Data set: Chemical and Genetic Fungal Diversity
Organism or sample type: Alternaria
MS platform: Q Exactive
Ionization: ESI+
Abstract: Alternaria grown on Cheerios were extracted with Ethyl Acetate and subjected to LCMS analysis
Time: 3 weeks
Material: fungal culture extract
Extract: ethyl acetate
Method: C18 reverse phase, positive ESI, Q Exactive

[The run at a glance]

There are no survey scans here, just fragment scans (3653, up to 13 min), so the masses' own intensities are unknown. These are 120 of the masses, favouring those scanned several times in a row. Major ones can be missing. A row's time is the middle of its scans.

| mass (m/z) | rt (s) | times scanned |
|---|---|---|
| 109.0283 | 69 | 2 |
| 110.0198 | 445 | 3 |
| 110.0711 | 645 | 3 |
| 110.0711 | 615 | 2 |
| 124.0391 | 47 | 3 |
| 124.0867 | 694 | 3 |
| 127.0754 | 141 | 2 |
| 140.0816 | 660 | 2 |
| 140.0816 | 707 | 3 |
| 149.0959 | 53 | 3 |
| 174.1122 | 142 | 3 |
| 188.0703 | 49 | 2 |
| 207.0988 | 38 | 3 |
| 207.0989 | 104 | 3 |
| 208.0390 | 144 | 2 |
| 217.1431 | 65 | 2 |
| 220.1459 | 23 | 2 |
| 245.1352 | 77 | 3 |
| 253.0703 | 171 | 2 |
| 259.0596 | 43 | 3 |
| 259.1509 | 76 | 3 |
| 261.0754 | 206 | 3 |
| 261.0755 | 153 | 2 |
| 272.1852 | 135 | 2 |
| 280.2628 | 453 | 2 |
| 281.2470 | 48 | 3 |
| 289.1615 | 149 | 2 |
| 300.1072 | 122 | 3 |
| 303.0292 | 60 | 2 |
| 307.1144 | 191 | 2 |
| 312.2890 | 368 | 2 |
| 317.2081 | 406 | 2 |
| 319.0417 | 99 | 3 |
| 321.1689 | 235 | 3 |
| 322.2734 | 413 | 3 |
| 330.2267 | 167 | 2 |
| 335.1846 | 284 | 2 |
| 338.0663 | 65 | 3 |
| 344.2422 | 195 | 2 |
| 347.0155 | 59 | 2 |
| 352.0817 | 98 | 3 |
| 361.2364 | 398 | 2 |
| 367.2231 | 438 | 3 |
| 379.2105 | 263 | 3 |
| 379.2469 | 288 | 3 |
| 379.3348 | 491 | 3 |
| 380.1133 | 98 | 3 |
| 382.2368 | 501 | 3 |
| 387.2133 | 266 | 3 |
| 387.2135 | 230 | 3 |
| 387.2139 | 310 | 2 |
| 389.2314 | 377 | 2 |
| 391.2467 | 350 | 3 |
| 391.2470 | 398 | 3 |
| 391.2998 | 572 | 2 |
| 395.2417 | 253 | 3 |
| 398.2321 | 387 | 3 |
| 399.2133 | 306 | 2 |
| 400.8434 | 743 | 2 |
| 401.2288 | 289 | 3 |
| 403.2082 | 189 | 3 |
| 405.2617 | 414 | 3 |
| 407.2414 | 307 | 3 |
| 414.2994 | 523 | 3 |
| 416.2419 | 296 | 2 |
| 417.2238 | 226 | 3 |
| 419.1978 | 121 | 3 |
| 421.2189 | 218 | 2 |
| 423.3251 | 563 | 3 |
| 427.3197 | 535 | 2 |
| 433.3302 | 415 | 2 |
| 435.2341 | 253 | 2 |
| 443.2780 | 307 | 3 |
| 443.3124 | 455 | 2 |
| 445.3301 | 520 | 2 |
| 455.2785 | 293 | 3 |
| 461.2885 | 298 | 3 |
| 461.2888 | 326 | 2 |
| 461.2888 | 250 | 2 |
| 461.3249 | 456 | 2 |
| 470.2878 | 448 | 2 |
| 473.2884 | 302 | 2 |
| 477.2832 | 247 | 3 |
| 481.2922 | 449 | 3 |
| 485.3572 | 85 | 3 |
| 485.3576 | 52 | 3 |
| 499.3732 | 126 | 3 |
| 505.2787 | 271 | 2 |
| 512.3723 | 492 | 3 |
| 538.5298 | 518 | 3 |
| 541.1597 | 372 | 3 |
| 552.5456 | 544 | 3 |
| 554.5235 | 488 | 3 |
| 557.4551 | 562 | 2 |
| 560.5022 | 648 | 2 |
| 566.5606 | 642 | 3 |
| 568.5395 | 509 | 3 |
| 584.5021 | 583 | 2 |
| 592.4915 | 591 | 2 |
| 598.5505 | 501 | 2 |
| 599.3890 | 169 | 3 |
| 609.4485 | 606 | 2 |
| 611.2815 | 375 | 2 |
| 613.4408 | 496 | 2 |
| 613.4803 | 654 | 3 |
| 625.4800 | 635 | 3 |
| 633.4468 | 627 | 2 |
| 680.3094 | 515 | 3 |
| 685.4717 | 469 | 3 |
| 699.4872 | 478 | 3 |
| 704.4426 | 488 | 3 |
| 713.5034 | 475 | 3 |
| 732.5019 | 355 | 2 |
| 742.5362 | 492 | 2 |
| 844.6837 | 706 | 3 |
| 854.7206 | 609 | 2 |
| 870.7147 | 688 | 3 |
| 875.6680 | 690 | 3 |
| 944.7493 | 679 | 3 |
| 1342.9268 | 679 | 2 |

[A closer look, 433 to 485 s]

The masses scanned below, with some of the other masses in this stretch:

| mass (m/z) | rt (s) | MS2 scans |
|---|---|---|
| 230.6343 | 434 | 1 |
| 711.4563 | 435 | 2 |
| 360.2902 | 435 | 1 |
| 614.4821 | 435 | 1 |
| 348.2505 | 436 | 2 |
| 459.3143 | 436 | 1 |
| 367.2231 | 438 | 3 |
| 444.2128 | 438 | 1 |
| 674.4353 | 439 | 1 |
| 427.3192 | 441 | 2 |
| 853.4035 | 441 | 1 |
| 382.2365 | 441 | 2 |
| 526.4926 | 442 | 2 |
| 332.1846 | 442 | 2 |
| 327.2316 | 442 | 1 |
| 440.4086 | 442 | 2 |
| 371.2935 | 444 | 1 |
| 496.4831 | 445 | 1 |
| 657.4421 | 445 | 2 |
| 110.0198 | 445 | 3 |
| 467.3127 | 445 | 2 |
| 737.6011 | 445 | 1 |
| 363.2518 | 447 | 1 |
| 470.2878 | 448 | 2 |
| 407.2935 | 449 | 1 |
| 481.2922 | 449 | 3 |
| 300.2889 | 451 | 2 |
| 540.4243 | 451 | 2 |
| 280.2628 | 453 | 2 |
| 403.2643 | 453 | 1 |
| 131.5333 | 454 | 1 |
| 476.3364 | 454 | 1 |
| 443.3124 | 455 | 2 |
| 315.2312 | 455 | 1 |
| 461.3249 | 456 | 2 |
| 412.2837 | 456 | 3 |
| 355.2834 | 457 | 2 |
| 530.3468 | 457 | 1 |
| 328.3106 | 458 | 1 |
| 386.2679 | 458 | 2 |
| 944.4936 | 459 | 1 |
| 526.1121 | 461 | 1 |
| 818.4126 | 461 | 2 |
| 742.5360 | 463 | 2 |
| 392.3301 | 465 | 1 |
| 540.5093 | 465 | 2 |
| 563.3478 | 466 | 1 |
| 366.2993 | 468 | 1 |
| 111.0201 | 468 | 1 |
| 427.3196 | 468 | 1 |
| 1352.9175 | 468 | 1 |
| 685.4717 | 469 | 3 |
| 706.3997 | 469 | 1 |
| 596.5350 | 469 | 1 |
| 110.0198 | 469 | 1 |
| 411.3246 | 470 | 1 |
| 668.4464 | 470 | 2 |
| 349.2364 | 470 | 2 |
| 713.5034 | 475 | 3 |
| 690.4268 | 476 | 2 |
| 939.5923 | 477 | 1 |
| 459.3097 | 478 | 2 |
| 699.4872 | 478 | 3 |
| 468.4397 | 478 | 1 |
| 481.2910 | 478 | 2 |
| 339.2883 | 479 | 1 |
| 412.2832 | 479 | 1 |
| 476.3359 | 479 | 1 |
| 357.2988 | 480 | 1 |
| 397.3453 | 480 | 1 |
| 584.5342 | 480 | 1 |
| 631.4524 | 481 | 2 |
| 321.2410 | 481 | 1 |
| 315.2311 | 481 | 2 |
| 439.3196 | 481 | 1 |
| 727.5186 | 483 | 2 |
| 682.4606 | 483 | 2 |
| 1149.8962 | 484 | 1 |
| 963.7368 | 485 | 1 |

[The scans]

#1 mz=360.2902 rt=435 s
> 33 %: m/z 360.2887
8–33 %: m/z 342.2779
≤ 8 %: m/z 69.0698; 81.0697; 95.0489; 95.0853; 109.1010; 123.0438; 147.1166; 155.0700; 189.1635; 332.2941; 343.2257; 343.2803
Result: Composition C23H38NO2+; not identified further.
Peak assignments:
360.2887 C23H38NO2+ precursor
342.2779 C23H36NO+ (loss of H2O)
332.2941 C22H38NO+ (loss of CO)
189.1635 C14H21+
147.1166 C11H15+
123.0438 C7H7O2+
109.1010 C8H13+
95.0853 C7H11+
95.0489 C6H7O+
81.0697 C6H9+
69.0698 C5H9+

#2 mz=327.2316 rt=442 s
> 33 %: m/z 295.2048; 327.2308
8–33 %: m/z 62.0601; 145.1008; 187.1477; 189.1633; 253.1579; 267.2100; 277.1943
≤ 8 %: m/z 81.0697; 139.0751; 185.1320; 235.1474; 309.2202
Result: Composition C22H31O2+; not identified further.
Peak assignments:
327.2308 C22H31O2+ precursor
309.2202 C22H29O+ (loss of H2O)
295.2048 C21H27O+ (loss of CH4O)
277.1943 C21H25+
267.2100 C20H27+ (loss of C2H4O2)
253.1579 C18H21O+ (loss of C4H10O)
189.1633 C14H21+
187.1477 C14H19+
185.1320 C14H17+
145.1008 C11H13+
139.0751 C8H11O2+
81.0697 C6H9+

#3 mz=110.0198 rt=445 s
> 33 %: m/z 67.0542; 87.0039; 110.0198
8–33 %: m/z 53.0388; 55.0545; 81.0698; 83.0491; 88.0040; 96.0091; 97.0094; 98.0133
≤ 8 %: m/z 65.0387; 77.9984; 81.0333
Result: Likely inorganic or metal-containing ion. This scan alone may not settle the call.

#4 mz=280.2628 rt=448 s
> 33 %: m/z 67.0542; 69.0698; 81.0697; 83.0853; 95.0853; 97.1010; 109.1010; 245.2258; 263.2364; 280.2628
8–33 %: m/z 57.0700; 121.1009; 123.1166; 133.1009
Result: Tentatively the lipid FA 18:2 amide (C18H33NO, [M+H]+).
Peak assignments:
280.2628 C18H34NO+ precursor
263.2364 C18H31O+ (loss of NH3)
245.2258 C18H29+ (loss of H2O + NH3)
133.1009 C10H13+
123.1166 C9H15+
109.1010 C8H13+
97.1010 C7H13+
95.0853 C7H11+
83.0853 C6H11+
81.0697 C6H9+
69.0698 C5H9+
67.0542 C5H7+
57.0700 C4H9+

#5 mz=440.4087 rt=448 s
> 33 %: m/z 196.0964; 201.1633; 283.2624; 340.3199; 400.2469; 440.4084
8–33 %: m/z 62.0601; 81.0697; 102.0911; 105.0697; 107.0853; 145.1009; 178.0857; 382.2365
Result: Ion formula probably C27H54NO3+.
Structure candidates for C27H53NO3 [M+H]+, most likely first:
CCCCCCCCCCCCCCCC(=O)OCCN1C(C)(C)CC(O)CC1(C)C (in silico), p=0.14
something else, p=0.86
Peak assignments:
440.4084 C27H54NO3+ precursor
340.3199 C21H42NO2+
283.2624 C18H35O2+
201.1633 C15H21+
145.1009 C11H13+
107.0853 C8H11+
105.0697 C8H9+
102.0911 C5H12NO+
81.0697 C6H9+
62.0601 C2H8NO+

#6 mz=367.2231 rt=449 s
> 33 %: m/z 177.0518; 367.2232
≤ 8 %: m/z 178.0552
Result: Ion formula probably C22H32NaO3+.
Structure candidates for C22H32O3 [M+Na]+, most likely first:
Tricycloalternarene 4a, COC1CCC(=O)C2=C1OC1(C)CC=C(C(C)CCC=C(C)C)C1C2, p=0.19
Tricycloalternarene 4b, COC1CCC2=C(CC3C(C(C)CCC=C(C)C)=CCC3(C)O2)C1=O, p=0.16
something else, p=0.65
Peak assignments:
367.2232 C22H32NaO3+ precursor
177.0518 C8H10NaO3+

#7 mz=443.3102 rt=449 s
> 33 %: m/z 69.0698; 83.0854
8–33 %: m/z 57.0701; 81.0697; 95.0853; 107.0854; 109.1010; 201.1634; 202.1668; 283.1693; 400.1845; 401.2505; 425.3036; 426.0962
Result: The ion is best explained as C23H43N2O6+.
Peak assignments:
201.1634 C15H21+
109.1010 C8H13+
107.0854 C8H11+
95.0853 C7H11+
83.0854 C6H11+
81.0697 C6H9+
69.0698 C5H9+
57.0701 C4H9+

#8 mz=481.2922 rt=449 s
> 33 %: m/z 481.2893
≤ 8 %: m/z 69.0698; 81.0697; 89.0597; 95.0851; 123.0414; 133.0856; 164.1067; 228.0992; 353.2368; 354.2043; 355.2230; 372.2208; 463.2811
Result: Ion formula probably C28H42NaO5+. Another ion of the same compound would help confirm this.
Peak assignments:
481.2893 C28H42NaO5+ precursor
463.2811 C28H40NaO4+ (loss of H2O)
355.2230 C21H32NaO3+
228.0992 C11H16O5+•
123.0414 C5H8NaO2+
95.0851 C7H11+
81.0697 C6H9+
69.0698 C5H9+

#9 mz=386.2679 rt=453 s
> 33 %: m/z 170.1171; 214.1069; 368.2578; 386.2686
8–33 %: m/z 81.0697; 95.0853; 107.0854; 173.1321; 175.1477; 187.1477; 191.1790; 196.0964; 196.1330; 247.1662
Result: Ion C24H36NO3+, likely [M+H]+ of C24H35NO3; structure open.
Peak assignments:
386.2686 C24H36NO3+ precursor
368.2578 C24H34NO2+ (loss of H2O)
196.1330 C11H18NO2+
196.0964 C10H14NO3+
191.1790 C14H23+
187.1477 C14H19+
175.1477 C13H19+
173.1321 C13H17+
170.1171 C9H16NO2+
107.0854 C8H11+
95.0853 C7H11+
81.0697 C6H9+

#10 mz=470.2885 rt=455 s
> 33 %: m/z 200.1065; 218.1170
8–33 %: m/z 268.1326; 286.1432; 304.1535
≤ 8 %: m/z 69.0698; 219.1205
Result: Ion formula probably C28H40NO5+.
Peak assignments:
304.1535 C17H22NO4+
286.1432 C17H20NO3+
268.1326 C17H18NO2+
218.1170 C13H16NO2+
200.1065 C13H14NO+

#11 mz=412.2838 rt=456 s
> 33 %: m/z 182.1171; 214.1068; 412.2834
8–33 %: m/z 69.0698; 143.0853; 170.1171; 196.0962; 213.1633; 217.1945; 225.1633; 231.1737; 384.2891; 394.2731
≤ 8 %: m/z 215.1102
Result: Composition C26H38NO3+; not identified further. Class: Prenol lipids.
Peak assignments:
412.2834 C26H38NO3+ precursor
394.2731 C26H36NO2+ (loss of H2O)
384.2891 C25H38NO2+ (loss of CO)
231.1737 C16H23O+
225.1633 C17H21+
217.1945 C16H25+
213.1633 C16H21+
196.0962 C10H14NO3+
182.1171 C10H16NO2+
170.1171 C9H16NO2+
143.0853 C11H11+
69.0698 C5H9+

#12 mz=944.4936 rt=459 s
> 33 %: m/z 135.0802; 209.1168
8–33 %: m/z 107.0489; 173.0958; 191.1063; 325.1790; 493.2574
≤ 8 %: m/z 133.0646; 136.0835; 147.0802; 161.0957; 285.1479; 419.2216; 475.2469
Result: Ion C57H70NO11+, likely [M+NH4]+ of C57H66O11; structure open.
Structure candidates for C57H66O11 [M+NH4]+, most likely first:
CC(C)(c1ccc(OCC(O)CO)cc1)c1ccc(OCC(O)COc2ccc(C(C)(C)c3ccc(OCC(O)COc4ccc(C(C)(C)c5ccc(OCC6CO6)cc5)cc4)cc3)cc2)cc1 (in silico), p=0.16
something else, p=0.84
Peak assignments:
493.2574 C30H37O6+
325.1790 C21H25O3+
209.1168 C12H17O3+
191.1063 C12H15O2+
173.0958 C12H13O+
135.0802 C9H11O+
133.0646 C9H9O+
107.0489 C7H7O+

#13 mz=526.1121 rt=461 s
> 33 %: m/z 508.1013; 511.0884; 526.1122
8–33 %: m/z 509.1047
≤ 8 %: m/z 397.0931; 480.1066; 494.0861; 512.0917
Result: Composition C29H20NO9+; not identified further.
Peak assignments:
526.1122 C29H20NO9+ precursor
511.0884 C28H17NO9+•
508.1013 C29H18NO8+ (loss of H2O)
494.0861 C28H16NO8+ (loss of CH4O)
480.1066 C28H18NO7+ (loss of CH2O2)

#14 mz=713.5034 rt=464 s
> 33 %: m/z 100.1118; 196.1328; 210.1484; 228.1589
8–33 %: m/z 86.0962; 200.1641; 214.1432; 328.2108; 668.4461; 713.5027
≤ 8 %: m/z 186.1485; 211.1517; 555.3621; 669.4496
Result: Neutral losses: C2H7N to 668.4461. Low-mass fragments fit 100.1118 C6H14N+, 86.0962 C5H12N+. Tentative formulas, best first: C37H69N4O9+ 0.27.

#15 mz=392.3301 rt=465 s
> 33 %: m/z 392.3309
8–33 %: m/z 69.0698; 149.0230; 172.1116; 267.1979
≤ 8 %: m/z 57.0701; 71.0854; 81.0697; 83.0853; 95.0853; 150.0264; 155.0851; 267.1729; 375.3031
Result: Neutral losses: NH3 to 375.3031. Low-mass fragments fit 172.1116 C12H14N+, 155.0851 C12H11+, 95.0853 C7H11+, 83.0853 C6H11+, 81.0697 C6H9+, 71.0854 C5H11+, 69.0698 C5H9+, 57.0701 C4H9+.

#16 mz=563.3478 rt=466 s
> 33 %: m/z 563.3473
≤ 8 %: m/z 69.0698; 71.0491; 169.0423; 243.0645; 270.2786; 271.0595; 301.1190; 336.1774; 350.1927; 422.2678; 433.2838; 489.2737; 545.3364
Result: Ion C29H52N2NaO5S+, likely [M+Na]+ of C29H52N2O5S; structure open.
Structure candidates for C29H52N2O5S [M+Na]+, most likely first:
CCCCCC=CCC=CCCCCCCCC(=O)SCCNC(=O)CCNC(=O)C(O)C(C)(C)CO (in silico), p=0.20
something else, p=0.80
Peak assignments:
563.3473 C29H52N2NaO5S+ precursor
545.3364 C29H50N2NaO4S+ (loss of H2O)
489.2737 C25H42N2NaO4S+ (loss of C4H10O)
433.2838 C23H42N2NaO2S+
422.2678 C22H41NNaO3S+
350.1927 C17H29NNaO5+
336.1774 C16H27NNaO5+
270.2786 C17H36NO+
243.0645 C14H11O4+
169.0423 C7H9N2OS+
71.0491 C4H7O+
69.0698 C5H9+

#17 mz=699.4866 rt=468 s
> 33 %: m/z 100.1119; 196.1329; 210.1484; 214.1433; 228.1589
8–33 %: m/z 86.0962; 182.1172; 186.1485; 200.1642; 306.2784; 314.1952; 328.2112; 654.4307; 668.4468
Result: Ion formula probably C36H67N4O9+.
Peak assignments:
668.4468 C35H62N3O9+ (loss of CH5N)
654.4307 C34H60N3O9+ (loss of C2H7N)
328.2112 C17H30NO5+
314.1952 C16H28NO5+
306.2784 C20H36NO+
228.1589 C12H22NO3+
214.1433 C11H20NO3+
210.1484 C12H20NO2+
200.1642 C11H22NO2+
196.1329 C11H18NO2+
186.1485 C10H20NO2+
182.1172 C10H16NO2+
100.1119 C6H14N+
86.0962 C5H12N+

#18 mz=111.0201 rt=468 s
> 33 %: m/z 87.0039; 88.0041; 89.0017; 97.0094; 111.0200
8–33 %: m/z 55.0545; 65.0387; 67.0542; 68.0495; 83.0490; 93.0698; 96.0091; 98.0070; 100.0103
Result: Not annotated.

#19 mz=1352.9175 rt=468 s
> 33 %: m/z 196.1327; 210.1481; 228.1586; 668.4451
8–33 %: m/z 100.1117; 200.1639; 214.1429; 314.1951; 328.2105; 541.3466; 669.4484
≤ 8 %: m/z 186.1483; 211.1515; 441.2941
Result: [2M+NH4]+ of C35H61N3O9; a weak lead is CCC(C)C1C(=O)OC(C(C)C)C(=O)N(C)C(CC(C)C)C(=O)OC(C(C)C)C(=O)N(C)C(C(C)C)C(=O)OC(C(C)C)C(=O)N1C or something close to it. Another ion of the same compound would help confirm this.
Peak assignments:
441.2941 C23H41N2O6+
328.2105 C17H30NO5+
314.1951 C16H28NO5+
228.1586 C12H22NO3+
214.1429 C11H20NO3+
210.1481 C12H20NO2+
200.1639 C11H22NO2+
196.1327 C11H18NO2+
186.1483 C10H20NO2+
100.1117 C6H14N+

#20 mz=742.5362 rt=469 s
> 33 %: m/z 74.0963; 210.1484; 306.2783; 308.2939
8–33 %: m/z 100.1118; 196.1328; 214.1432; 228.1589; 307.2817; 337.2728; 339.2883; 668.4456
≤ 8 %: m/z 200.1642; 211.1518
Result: Ion formula probably C41H77NO8P+.
Peak assignments:
339.2883 C21H39O3+
337.2728 C21H37O3+
308.2939 C20H38NO+
306.2783 C20H36NO+
228.1589 C12H22NO3+
214.1432 C11H20NO3+
210.1484 C12H20NO2+
200.1642 C11H22NO2+
196.1328 C11H18NO2+
100.1118 C6H14N+
74.0963 C4H12N+

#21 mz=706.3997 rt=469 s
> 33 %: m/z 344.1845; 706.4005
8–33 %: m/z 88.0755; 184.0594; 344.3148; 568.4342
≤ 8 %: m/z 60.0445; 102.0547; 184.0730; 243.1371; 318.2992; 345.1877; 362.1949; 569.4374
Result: Low-mass fragments fit 102.0547 C4H8NO2+, 88.0755 C4H10NO+, 60.0445 C2H6NO+.

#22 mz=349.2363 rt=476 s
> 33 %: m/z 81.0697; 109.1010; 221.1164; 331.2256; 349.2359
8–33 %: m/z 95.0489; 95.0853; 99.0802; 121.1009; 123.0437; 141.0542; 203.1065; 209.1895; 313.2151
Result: Ion C21H33O4+, likely [M+H]+ of C21H32O4; structure open. Class: Prenol lipids.
Peak assignments:
349.2359 C21H33O4+ precursor
331.2256 C21H31O3+ (loss of H2O)
313.2151 C21H29O2+ (loss of 2 H2O)
221.1164 C13H17O3+
209.1895 C14H25O+
203.1065 C13H15O2+
141.0542 C7H9O3+
123.0437 C7H7O2+
109.1010 C8H13+
99.0802 C6H11O+
95.0853 C7H11+
95.0489 C6H7O+
81.0697 C6H9+

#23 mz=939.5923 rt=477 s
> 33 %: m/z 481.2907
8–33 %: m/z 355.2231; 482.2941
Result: [2M+Na]+ of C28H42O5; a weak lead is Chaxine B, CC(C)C(C)C=CC(C)C1CCC2C(=CC(=O)OC3(C)CCC(O)CC3=O)C(=O)CCC21C or something close to it. Another ion of the same compound would help confirm this.
Peak assignments:
481.2907 C28H42NaO5+
355.2231 C21H32NaO3+

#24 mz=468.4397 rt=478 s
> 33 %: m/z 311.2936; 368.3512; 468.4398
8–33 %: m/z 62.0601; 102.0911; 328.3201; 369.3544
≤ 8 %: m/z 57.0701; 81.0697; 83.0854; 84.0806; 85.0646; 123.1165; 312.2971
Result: [M+H]+ of C29H57NO3; probably CCCCCCCCCCCCCCCCCC(=O)OCCN1C(C)(C)CC(O)CC1(C)C or a near isomer. Class: Fatty Acyls.
Peak assignments:
468.4398 C29H58NO3+ precursor
368.3512 C23H46NO2+
328.3201 C20H42NO2+
311.2936 C20H39O2+
123.1165 C9H15+
102.0911 C5H12NO+
85.0646 C5H9O+
84.0806 C5H10N+
81.0697 C6H9+
62.0601 C2H8NO+
57.0701 C4H9+

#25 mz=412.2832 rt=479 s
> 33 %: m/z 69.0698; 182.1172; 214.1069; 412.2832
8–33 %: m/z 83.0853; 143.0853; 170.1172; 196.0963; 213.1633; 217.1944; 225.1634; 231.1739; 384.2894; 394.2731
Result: Composition C26H38NO3+; not identified further.
Peak assignments:
412.2832 C26H38NO3+ precursor
394.2731 C26H36NO2+ (loss of H2O)
384.2894 C25H38NO2+ (loss of CO)
231.1739 C16H23O+
225.1634 C17H21+
217.1944 C16H25+
213.1633 C16H21+
196.0963 C10H14NO3+
182.1172 C10H16NO2+
170.1172 C9H16NO2+
143.0853 C11H11+
83.0853 C6H11+
69.0698 C5H9+

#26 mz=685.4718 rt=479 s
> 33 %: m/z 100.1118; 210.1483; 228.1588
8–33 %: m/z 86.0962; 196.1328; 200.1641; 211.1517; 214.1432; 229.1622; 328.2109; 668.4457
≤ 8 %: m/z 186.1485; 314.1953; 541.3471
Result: Ion C35H65N4O9+, likely [M+NH4]+ of C35H61N3O9; structure open.
Structure candidates for C35H61N3O9 [M+NH4]+, most likely first:
Enniatin A1, CCC(C)C1C(=O)OC(C(C)C)C(=O)N(C)C(C(C)CC)C(=O)OC(C(C)C)C(=O)N(C)C(C(C)C)C(=O)OC(C(C)C)C(=O)N1C, p=0.10
CCC(C)C1C(=O)OC(C(C)C)C(=O)N(C)C(CC(C)C)C(=O)OC(C(C)C)C(=O)N(C)C(C(C)C)C(=O)OC(C(C)C)C(=O)N1C, p=0.03
something else, p=0.87
Peak assignments:
668.4457 C35H62N3O9+ (loss of NH3)
541.3471 C28H49N2O8+
328.2109 C17H30NO5+
314.1953 C16H28NO5+
228.1588 C12H22NO3+
214.1432 C11H20NO3+
210.1483 C12H20NO2+
200.1641 C11H22NO2+
196.1328 C11H18NO2+
186.1485 C10H20NO2+
100.1118 C6H14N+
86.0962 C5H12N+

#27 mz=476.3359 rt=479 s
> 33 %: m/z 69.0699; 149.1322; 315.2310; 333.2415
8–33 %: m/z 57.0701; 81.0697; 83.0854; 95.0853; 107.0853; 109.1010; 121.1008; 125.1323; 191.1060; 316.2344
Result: Appears at about the same time as scan 23, and together they fit one molecule, C28H42O5, as [2M+Na]+ there and [M+NH4]+ here. That would make the ion C28H46NO5+.
Peak assignments:
333.2415 C21H33O3+
315.2310 C21H31O2+
191.1060 C12H15O2+
149.1322 C11H17+
125.1323 C9H17+
109.1010 C8H13+
107.0853 C8H11+
95.0853 C7H11+
83.0854 C6H11+
81.0697 C6H9+
69.0699 C5H9+
57.0701 C4H9+

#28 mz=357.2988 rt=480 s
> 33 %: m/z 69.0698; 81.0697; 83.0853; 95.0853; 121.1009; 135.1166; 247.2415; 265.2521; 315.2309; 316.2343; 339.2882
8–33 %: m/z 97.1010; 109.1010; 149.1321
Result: Composition C21H41O4+; not identified further. Class: Glycerolipids.
Peak assignments:
339.2882 C21H39O3+ (loss of H2O)
265.2521 C18H33O+ (loss of C3H8O3)
247.2415 C18H31+
149.1321 C11H17+
135.1166 C10H15+
109.1010 C8H13+
97.1010 C7H13+
95.0853 C7H11+
83.0853 C6H11+
81.0697 C6H9+
69.0698 C5H9+

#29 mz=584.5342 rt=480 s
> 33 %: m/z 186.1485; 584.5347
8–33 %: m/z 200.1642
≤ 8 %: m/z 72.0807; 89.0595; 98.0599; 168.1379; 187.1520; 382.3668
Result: Low-mass fragments fit 168.1379 C10H18NO+, 72.0807 C4H10N+. Tentative formulas, best first: C34H70N3O4+ 0.15.

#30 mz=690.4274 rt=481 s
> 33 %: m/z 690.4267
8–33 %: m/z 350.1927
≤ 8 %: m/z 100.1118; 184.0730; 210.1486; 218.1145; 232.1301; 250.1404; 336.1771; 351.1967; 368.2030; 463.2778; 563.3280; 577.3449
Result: Low-mass fragments fit 100.1118 C6H14N+. Tentative formulas, best first: C35H61N3NaO9+ 0.35.

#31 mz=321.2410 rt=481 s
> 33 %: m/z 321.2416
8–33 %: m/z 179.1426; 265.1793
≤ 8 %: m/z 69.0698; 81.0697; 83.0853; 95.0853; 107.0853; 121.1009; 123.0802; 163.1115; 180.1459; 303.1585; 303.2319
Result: Tentatively the lipid FA 20:4;O (C20H32O3, [M+H]+).
Peak assignments:
321.2416 C20H33O3+ precursor
303.2319 C20H31O2+ (loss of H2O)
265.1793 C16H25O3+ (loss of C4H8)
179.1426 C12H19O+
163.1115 C11H15O+
123.0802 C8H11O+
107.0853 C8H11+
95.0853 C7H11+
83.0853 C6H11+
81.0697 C6H9+
69.0698 C5H9+

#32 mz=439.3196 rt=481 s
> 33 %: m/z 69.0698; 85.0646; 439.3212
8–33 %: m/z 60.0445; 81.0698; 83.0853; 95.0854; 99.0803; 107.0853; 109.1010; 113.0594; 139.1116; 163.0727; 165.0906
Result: Ion formula probably C29H43O3+.
Peak assignments:
439.3212 C29H43O3+ precursor
165.0906 C10H13O2+
139.1116 C9H15O+
113.0594 C6H9O2+
109.1010 C8H13+
107.0853 C8H11+
99.0803 C6H11O+
95.0854 C7H11+
85.0646 C5H9O+
83.0853 C6H11+
81.0698 C6H9+
69.0698 C5H9+

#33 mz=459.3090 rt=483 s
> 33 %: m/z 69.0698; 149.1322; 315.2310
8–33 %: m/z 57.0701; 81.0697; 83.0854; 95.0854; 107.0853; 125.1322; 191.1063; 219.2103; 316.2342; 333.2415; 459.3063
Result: Elutes with scan 23, and together they fit one molecule, C28H42O5, as [2M+Na]+ there and [M+H]+ here. [M+H]+ of C28H42O5; a weak lead is Chaxine B, CC(C)C(C)C=CC(C)C1CCC2C(=CC(=O)OC3(C)CCC(O)CC3=O)C(=O)CCC21C or something close to it.
Structure candidates for C28H42O5 [M+H]+, most likely first:
Chaxine B, CC(C)C(C)C=CC(C)C1CCC2C(=CC(=O)OC3(C)CCC(O)CC3=O)C(=O)CCC21C, p=0.41
CC(C)C(C)C=CC(C)C1CCC2C(=CC(=O)OC3CCC(C)(O)C(=O)C3)C(=O)CCC21C, p=0.16
something else, p=0.43
Peak assignments:
459.3063 C28H43O5+ precursor
333.2415 C21H33O3+
315.2310 C21H31O2+
219.2103 C16H27+
191.1063 C12H15O2+
149.1322 C11H17+
125.1322 C9H17+
107.0853 C8H11+
95.0854 C7H11+
83.0854 C6H11+
81.0697 C6H9+
69.0698 C5H9+
57.0701 C4H9+

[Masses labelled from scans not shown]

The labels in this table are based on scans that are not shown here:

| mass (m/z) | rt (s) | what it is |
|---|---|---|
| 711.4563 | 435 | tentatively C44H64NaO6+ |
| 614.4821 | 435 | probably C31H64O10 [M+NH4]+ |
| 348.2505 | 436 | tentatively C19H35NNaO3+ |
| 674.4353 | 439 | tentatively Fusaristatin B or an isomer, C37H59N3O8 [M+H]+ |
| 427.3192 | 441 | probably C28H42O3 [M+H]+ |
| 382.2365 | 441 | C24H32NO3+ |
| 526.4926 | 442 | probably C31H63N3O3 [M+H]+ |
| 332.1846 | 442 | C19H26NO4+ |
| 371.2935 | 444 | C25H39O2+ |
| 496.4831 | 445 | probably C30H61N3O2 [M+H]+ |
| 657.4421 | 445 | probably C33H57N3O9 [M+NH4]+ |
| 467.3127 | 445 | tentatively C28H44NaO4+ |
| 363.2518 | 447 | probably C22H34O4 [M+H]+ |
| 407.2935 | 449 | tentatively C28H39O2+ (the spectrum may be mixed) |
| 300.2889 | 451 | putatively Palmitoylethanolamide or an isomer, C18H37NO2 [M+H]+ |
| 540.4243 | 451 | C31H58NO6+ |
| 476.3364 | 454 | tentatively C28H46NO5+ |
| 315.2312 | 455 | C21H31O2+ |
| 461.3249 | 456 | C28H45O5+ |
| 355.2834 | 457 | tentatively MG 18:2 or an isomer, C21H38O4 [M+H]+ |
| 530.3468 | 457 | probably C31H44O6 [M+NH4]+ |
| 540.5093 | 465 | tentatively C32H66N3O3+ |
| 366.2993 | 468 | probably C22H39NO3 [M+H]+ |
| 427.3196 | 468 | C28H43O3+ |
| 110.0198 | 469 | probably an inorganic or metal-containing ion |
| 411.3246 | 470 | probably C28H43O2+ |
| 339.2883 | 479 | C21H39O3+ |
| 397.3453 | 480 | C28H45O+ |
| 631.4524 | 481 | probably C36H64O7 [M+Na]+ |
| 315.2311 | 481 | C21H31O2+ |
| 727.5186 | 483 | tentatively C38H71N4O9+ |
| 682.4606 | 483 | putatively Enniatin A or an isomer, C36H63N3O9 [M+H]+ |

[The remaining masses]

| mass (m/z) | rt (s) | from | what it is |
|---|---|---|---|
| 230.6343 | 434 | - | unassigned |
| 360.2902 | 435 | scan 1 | C23H38NO2+ |
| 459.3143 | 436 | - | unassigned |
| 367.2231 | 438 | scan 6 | tentatively C22H32NaO3+ |
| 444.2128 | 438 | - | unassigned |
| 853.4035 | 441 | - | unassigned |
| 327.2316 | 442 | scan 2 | C22H31O2+ |
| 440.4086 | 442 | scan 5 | tentatively C27H54NO3+ |
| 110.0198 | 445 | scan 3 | probably an inorganic or metal-containing ion |
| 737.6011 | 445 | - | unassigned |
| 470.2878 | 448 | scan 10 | tentatively C28H40NO5+ |
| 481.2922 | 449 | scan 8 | tentatively C28H42NaO5+ |
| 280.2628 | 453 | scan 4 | tentatively FA 18:2 amide, C18H33NO [M+H]+ |
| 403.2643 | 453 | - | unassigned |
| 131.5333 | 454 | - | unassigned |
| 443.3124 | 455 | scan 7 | C23H43N2O6+ |
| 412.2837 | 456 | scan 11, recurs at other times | C26H38NO3+ (perhaps background, or a peak's tail) |
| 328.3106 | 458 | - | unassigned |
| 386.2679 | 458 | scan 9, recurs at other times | probably C24H35NO3 [M+H]+ (perhaps background, or a peak's tail) |
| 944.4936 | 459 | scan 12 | probably C57H66O11 [M+NH4]+ |
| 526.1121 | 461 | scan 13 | C29H20NO9+ |
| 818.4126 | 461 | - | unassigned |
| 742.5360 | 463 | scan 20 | tentatively C41H77NO8P+ |
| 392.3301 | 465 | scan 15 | unassigned |
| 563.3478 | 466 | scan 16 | probably C29H52N2O5S [M+Na]+ |
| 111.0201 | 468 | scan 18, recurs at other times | unassigned (perhaps background, or a peak's tail) |
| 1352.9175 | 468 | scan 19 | tentatively CCC(C)C1C(=O)OC(C(C)C)C(=O)N(C)C(CC(C)C)C(=O)OC(C(C)C)C(=O)N(C)C(C(C)C)C(=O)OC(C(C)C)C(=O)N1C or an isomer, C35H61N3O9 [2M+NH4]+ |
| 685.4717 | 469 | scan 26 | probably C35H61N3O9 [M+NH4]+ |
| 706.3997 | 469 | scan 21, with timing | probably [M+K]+ of the molecule that gives 685.4717 (C35H61N3O9) |
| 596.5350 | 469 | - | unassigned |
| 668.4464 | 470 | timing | probably [M+H]+ of the molecule that gives 685.4717 (C35H61N3O9) |
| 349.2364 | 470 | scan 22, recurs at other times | probably C21H32O4 [M+H]+ (perhaps background, or a peak's tail) |
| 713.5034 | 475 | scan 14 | unassigned |
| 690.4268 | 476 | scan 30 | unassigned |
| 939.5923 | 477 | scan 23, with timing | probably [2M+Na]+ of the molecule that gives 459.3097 (tentatively Chaxine B or an isomer) |
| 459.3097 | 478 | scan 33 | tentatively Chaxine B or an isomer, C28H42O5 [M+H]+ |
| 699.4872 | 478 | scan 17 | tentatively C36H67N4O9+ |
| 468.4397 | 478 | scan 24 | likely CCCCCCCCCCCCCCCCCC(=O)OCCN1C(C)(C)CC(O)CC1(C)C or an isomer, C29H57NO3 [M+H]+, usually a lab contaminant |
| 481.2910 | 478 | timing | probably [M+Na]+ of the molecule that gives 459.3097 (tentatively Chaxine B or an isomer) |
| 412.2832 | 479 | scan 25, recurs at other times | C26H38NO3+ (perhaps background, or a peak's tail) |
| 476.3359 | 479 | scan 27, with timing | probably [M+NH4]+ of the molecule that gives 459.3097 (tentatively Chaxine B or an isomer) |
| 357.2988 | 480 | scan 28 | C21H41O4+ |
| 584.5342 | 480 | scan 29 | unassigned |
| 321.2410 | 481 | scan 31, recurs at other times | tentatively FA 20:4;O, C20H32O3 [M+H]+ (perhaps background, or a peak's tail) |
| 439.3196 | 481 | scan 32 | tentatively C29H43O3+ |
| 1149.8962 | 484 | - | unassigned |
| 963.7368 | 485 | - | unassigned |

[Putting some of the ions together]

- At 469 s, 3 masses probably come from one molecule, C35H61N3O9: 685.4717 [M+NH4]+, 668.4464 [M+H]+ and 706.3997 [M+K]+.
- At 478 s, 4 masses probably come from one molecule, tentatively Chaxine B or an isomer (C28H42O5): 459.3097 [M+H]+, 481.2910 [M+Na]+, 476.3359 [M+NH4]+ and 939.5923 [2M+Na]+.